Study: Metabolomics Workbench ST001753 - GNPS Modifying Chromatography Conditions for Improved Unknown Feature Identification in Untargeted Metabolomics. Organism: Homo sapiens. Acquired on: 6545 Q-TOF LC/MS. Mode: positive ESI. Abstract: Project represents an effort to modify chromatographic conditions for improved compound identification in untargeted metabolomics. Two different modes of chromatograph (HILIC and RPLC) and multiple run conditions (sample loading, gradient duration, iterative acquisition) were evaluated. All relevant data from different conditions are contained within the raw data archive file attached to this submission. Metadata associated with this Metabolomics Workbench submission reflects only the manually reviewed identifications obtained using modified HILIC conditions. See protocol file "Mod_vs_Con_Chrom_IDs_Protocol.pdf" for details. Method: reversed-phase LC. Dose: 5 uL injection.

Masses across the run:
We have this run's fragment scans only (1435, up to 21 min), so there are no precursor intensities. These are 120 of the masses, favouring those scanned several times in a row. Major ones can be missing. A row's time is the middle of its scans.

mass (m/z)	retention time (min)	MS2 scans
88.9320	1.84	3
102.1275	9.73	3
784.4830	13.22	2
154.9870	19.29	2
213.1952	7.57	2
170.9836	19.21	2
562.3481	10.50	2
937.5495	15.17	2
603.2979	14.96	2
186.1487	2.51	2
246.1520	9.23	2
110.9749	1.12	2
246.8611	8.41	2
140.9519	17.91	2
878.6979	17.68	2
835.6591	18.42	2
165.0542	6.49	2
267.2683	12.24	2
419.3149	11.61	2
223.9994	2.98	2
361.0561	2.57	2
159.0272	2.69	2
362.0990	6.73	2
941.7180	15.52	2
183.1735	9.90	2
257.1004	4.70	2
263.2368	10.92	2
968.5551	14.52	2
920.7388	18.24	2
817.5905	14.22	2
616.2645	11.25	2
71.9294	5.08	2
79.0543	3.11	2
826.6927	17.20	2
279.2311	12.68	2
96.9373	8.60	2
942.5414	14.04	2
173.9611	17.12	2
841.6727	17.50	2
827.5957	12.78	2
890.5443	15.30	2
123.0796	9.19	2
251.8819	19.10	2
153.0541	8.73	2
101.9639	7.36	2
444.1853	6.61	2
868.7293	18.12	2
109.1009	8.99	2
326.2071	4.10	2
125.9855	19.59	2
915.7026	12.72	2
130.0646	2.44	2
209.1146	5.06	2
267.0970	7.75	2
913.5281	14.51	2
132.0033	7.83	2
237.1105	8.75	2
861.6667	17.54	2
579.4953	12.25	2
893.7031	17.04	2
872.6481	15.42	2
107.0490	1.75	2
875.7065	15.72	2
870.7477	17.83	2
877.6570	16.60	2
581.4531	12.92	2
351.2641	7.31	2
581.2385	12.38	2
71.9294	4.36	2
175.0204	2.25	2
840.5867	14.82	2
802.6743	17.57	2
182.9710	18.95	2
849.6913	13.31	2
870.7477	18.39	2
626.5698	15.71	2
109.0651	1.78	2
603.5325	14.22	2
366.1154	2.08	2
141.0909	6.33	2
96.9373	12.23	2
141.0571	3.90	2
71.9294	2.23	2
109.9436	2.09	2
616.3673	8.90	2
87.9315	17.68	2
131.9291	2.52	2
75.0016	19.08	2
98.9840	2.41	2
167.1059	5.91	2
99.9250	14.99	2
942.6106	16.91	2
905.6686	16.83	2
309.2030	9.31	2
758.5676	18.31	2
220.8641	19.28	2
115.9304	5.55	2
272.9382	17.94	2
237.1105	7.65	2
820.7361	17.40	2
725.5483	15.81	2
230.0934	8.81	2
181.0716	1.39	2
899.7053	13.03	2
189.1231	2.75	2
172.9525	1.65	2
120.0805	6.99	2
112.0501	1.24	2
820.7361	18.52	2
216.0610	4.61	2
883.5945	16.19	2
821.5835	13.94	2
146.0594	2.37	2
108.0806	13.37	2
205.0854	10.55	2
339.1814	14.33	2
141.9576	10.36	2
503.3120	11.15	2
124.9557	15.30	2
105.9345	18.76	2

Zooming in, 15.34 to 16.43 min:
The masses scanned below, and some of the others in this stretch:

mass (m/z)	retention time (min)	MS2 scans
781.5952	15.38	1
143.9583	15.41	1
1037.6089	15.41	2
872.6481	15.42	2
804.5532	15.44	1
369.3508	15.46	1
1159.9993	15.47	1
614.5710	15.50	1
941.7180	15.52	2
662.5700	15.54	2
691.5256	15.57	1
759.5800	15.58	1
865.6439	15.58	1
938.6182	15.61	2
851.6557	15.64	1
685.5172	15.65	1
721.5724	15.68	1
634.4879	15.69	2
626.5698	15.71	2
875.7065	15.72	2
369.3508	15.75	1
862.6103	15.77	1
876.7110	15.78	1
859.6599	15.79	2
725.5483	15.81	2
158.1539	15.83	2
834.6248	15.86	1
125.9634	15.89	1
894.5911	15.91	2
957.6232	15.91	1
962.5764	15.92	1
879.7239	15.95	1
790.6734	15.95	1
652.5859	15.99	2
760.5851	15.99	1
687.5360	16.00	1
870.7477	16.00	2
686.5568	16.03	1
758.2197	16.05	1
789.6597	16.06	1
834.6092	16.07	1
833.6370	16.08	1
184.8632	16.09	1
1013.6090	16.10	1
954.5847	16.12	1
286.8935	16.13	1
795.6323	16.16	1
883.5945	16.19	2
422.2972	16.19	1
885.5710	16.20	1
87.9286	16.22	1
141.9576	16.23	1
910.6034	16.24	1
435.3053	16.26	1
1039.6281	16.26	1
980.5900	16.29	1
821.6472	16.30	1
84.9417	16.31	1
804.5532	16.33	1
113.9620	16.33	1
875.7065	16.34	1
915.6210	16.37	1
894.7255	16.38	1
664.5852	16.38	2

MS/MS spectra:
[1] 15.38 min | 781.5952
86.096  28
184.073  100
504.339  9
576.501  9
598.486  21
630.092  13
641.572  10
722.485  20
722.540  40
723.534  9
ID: Small ions: 86.096 C5H12N+.

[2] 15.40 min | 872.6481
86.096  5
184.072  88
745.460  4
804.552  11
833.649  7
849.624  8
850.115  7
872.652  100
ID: Lipid: PC O-44:8 (C52H90NO7P, [M+H]+).
Assigned peaks:
86.096: C5H12N+
184.072: C5H15NO4P+
872.652: precursor

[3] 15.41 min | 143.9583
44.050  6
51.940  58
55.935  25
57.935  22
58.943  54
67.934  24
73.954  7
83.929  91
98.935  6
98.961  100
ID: Likely inorganic or metal-containing ion.

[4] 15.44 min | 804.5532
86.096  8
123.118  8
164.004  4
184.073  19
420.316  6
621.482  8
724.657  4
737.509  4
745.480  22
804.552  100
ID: Tentatively the lipid PC 38:7 (C46H78NO8P, [M+H]+).
Assigned peaks:
86.096: C5H12N+
123.118: C9H15+
184.073: C5H15NO4P+
737.509: C42H74O8P+ (loss of C4H5N)
745.480: C43H70O8P+ (loss of C3H9N)
804.552: precursor

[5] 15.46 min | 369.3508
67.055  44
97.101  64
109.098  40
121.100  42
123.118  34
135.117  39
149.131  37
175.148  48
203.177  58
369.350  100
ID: Ion formula probably C27H45+.

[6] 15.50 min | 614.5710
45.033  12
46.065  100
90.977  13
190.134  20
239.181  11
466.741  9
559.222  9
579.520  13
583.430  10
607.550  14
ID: Ion formula probably C37H76NO5+.
Assigned peaks:
45.033: C2H5O+
190.134: C13H18O+•
239.181: C18H23+

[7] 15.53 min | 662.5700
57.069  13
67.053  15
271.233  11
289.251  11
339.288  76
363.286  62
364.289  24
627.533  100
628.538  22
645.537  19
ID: DG 18:1_20:3, C41H72O5, [M+NH4]+; diacylglycerol by its class-specific fragments.
Assigned peaks:
57.069: C4H9+
289.251: C20H33O+
339.288: C21H39O3+
363.286: C23H39O3+
627.533: C41H71O4+ (loss of H2O + NH3)

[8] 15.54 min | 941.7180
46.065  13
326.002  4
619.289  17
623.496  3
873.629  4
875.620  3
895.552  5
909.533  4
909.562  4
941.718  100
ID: Small ions: 46.065 C2H8N+.

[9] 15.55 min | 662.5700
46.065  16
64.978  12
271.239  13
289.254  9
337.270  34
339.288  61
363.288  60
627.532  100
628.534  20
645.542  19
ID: Composition C41H76NO5+; not identified further. Class: Glycerolipids.
Assigned peaks:
339.288: C21H39O3+
363.288: C23H39O3+
627.532: C41H71O4+ (loss of H2O + NH3)
645.542: C41H73O5+ (loss of NH3)

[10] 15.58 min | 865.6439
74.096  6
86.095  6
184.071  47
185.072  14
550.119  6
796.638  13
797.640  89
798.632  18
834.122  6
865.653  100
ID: Small ions: 86.095 C5H12N+, 74.096 C4H12N+.

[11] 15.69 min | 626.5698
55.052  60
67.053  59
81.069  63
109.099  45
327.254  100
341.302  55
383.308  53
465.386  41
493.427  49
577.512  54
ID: Ion formula probably C38H76NO5+.

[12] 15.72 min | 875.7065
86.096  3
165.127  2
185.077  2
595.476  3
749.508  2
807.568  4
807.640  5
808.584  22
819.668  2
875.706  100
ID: Mass differences fit C5H8 to 807.640. Small ions: 86.096 C5H12N+.

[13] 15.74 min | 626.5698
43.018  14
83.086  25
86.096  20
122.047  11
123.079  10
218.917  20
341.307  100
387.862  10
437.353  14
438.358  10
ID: Ion formula probably C38H76NO5+.
Assigned peaks:
43.018: C2H3O+
83.086: C6H11+
341.307: C24H39N+•

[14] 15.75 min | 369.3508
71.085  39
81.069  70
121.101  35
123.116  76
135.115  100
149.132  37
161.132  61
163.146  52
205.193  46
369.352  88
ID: Composition C27H45+; not identified further.

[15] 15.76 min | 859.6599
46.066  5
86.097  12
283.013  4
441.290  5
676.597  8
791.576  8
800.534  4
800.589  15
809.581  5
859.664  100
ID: Mass differences fit C3H9N to 800.589. Small ions: 86.097 C5H12N+. Commonly read as 86.097 (leucine or isoleucine immonium), though other structures fit.

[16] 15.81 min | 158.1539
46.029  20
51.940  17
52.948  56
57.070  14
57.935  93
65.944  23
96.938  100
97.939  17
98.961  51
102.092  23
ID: Ion formula probably C9H20NO+. The call may need more than this one scan. Some main peaks are unassigned, so the spectrum may be mixed.

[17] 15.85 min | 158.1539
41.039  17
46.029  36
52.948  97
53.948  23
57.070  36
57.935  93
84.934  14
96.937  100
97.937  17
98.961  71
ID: Ion formula probably C9H20NO+. The call may need more than this one scan. Some main peaks are unassigned, so the spectrum may be mixed.

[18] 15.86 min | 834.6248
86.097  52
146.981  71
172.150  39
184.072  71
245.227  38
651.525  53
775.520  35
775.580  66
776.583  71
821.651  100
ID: Ion formula probably C45H89NO10P+. The call may need more than this one scan.

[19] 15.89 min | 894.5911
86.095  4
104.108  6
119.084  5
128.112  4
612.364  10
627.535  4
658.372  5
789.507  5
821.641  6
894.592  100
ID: Small ions: 104.108 C5H14NO+. Commonly read as 104.108 (choline), though other structures fit.

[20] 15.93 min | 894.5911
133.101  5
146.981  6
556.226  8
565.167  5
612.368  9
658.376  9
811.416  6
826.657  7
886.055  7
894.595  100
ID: Small ions: 133.101 C10H13+.

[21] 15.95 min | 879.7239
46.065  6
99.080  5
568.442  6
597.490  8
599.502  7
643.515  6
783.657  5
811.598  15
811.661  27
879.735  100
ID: Mass differences fit C5H8 to 811.661. Small ions: 46.065 C2H8N+.

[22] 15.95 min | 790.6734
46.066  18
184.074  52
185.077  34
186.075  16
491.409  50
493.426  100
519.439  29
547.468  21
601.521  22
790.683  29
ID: Lipid: PC O-37:0 (C45H92NO7P, [M+H]+).
Assigned peaks:
46.066: C2H8N+
184.074: C5H15NO4P+
186.075: C8H12NO4+

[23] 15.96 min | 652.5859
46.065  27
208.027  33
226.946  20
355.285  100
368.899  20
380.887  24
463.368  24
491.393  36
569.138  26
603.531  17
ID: Small ions: 46.065 C2H8N+.

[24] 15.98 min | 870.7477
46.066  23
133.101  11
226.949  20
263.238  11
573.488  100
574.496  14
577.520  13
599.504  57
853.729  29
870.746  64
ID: Small ions: 133.101 C10H13+, 46.066 C2H8N+.

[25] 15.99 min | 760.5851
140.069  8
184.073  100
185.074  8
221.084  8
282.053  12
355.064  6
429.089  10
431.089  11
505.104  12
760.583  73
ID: phosphatidylcholine; PC 34:1; C42H82NO8P; [M+H]+. Only the total of carbons and double bonds is known.
Assigned peaks:
184.073: C5H15NO4P+
760.583: precursor

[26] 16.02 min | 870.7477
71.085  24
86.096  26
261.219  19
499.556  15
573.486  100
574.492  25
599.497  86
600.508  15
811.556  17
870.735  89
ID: Small ions: 86.096 C5H12N+, 71.085 C5H11+. Commonly read as 86.096 (leucine or isoleucine immonium), though other structures fit.

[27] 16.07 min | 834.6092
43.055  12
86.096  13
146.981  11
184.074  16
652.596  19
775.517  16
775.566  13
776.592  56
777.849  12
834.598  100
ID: Small ions: 86.096 C5H12N+, 43.055 C3H7+.

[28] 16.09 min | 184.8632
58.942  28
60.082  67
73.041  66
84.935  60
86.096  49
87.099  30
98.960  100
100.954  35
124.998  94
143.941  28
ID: Not annotated.

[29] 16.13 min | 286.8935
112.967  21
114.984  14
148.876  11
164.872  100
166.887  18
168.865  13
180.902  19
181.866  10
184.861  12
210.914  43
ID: Likely inorganic or metal-containing ion.

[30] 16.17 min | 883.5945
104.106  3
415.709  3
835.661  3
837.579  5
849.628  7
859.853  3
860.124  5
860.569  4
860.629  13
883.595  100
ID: Small ions: 104.106 C5H14NO+. Commonly read as 104.106 (choline), though other structures fit.

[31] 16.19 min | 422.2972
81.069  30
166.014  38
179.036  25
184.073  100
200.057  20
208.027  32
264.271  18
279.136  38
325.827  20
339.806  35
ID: No confident match or formula.

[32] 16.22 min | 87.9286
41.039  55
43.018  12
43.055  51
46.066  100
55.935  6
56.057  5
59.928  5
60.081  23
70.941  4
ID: Unknown.

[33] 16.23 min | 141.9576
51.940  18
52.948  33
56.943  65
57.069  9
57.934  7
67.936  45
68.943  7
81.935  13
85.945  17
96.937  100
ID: Likely inorganic or metal-containing ion.

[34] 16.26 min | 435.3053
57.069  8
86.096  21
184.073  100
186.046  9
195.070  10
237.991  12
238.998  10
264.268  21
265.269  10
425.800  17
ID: Small ions: 86.096 C5H12N+, 57.069 C4H9+.

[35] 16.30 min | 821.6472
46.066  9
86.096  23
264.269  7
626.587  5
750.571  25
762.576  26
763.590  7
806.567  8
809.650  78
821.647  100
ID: Mass differences fit C3H9N to 762.576. Small ions: 86.096 C5H12N+. Commonly read as 86.096 (leucine or isoleucine immonium), though other structures fit.

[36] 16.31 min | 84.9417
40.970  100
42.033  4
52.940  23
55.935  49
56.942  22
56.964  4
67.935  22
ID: Likely inorganic or metal-containing ion.

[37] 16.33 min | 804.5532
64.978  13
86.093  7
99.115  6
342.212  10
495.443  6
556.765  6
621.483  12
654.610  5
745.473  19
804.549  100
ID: Ion formula probably C44H80NNaO8P+. Class: Glycerophospholipids.
Assigned peaks:
745.473: C41H71NaO8P+ (loss of C3H9N)
804.549: precursor

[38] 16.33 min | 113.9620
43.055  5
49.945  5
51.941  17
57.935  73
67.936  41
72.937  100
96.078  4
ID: Likely inorganic or metal-containing ion.

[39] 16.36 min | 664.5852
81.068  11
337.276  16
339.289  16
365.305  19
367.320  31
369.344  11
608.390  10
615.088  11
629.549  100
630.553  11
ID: Likely formula C41H74O5 ([M+NH4]+, ion C41H78NO5+). Class: Glycerolipids.
Assigned peaks:
337.276: C24H35N+•
339.289: C21H39O3+
365.305: C23H41O3+
367.320: C23H43O3+
629.549: C41H73O4+ (loss of H2O + NH3)

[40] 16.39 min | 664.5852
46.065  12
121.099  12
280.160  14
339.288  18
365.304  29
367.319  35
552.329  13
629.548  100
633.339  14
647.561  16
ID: Composition C41H78NO5+; not identified further. Class: Glycerolipids.
Assigned peaks:
339.288: C21H39O3+
365.304: C23H41O3+
367.319: C23H43O3+
629.548: C41H73O4+ (loss of H2O + NH3)
647.561: C41H75O5+ (loss of NH3)

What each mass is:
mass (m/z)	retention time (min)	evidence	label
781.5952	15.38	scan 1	not assigned
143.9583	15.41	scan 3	probably an inorganic or metal-containing ion
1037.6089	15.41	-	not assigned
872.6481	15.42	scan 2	PC O-44:8, C52H90NO7P [M+H]+
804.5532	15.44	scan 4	tentatively PC 38:7, C46H78NO8P [M+H]+
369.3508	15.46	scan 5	tentatively C27H45+
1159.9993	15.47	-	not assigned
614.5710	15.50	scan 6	tentatively C37H76NO5+
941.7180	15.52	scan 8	not assigned
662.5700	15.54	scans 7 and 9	DG 18:1_20:3, C41H72O5 [M+NH4]+
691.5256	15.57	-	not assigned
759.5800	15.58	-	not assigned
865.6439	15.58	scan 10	not assigned
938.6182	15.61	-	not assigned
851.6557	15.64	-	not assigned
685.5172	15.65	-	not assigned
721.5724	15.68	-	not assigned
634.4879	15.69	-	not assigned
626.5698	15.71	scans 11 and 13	tentatively C38H76NO5+
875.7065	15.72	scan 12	not assigned
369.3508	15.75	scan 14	probably C27H45+
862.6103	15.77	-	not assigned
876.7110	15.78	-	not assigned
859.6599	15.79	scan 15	not assigned
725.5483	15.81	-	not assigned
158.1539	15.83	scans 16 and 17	tentatively C9H20NO+ (the spectrum may be mixed)
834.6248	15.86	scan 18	tentatively C45H89NO10P+
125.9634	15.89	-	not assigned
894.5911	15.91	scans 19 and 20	not assigned
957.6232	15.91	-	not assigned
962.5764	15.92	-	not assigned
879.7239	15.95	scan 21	not assigned
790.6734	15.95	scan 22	PC O-37:0, C45H92NO7P [M+H]+
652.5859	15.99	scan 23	not assigned
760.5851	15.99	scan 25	PC 34:1, C42H82NO8P [M+H]+
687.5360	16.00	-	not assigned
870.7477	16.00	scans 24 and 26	not assigned
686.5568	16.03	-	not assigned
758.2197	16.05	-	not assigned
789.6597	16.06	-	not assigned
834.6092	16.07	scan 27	not assigned
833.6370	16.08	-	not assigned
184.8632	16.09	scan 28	not assigned
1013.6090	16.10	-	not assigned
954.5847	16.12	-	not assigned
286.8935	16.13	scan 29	probably an inorganic or metal-containing ion
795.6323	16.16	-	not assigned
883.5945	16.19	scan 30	not assigned
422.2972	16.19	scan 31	not assigned
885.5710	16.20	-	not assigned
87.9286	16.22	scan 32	not assigned
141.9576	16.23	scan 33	probably an inorganic or metal-containing ion
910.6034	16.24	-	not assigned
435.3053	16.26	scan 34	not assigned
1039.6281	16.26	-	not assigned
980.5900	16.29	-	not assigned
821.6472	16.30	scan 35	not assigned
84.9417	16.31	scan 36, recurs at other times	probably an inorganic or metal-containing ion (perhaps background, or a peak's tail)
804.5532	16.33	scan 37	tentatively C44H80NNaO8P+
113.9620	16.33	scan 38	probably an inorganic or metal-containing ion
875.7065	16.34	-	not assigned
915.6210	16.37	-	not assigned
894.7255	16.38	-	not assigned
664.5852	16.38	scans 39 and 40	probably C41H74O5 [M+NH4]+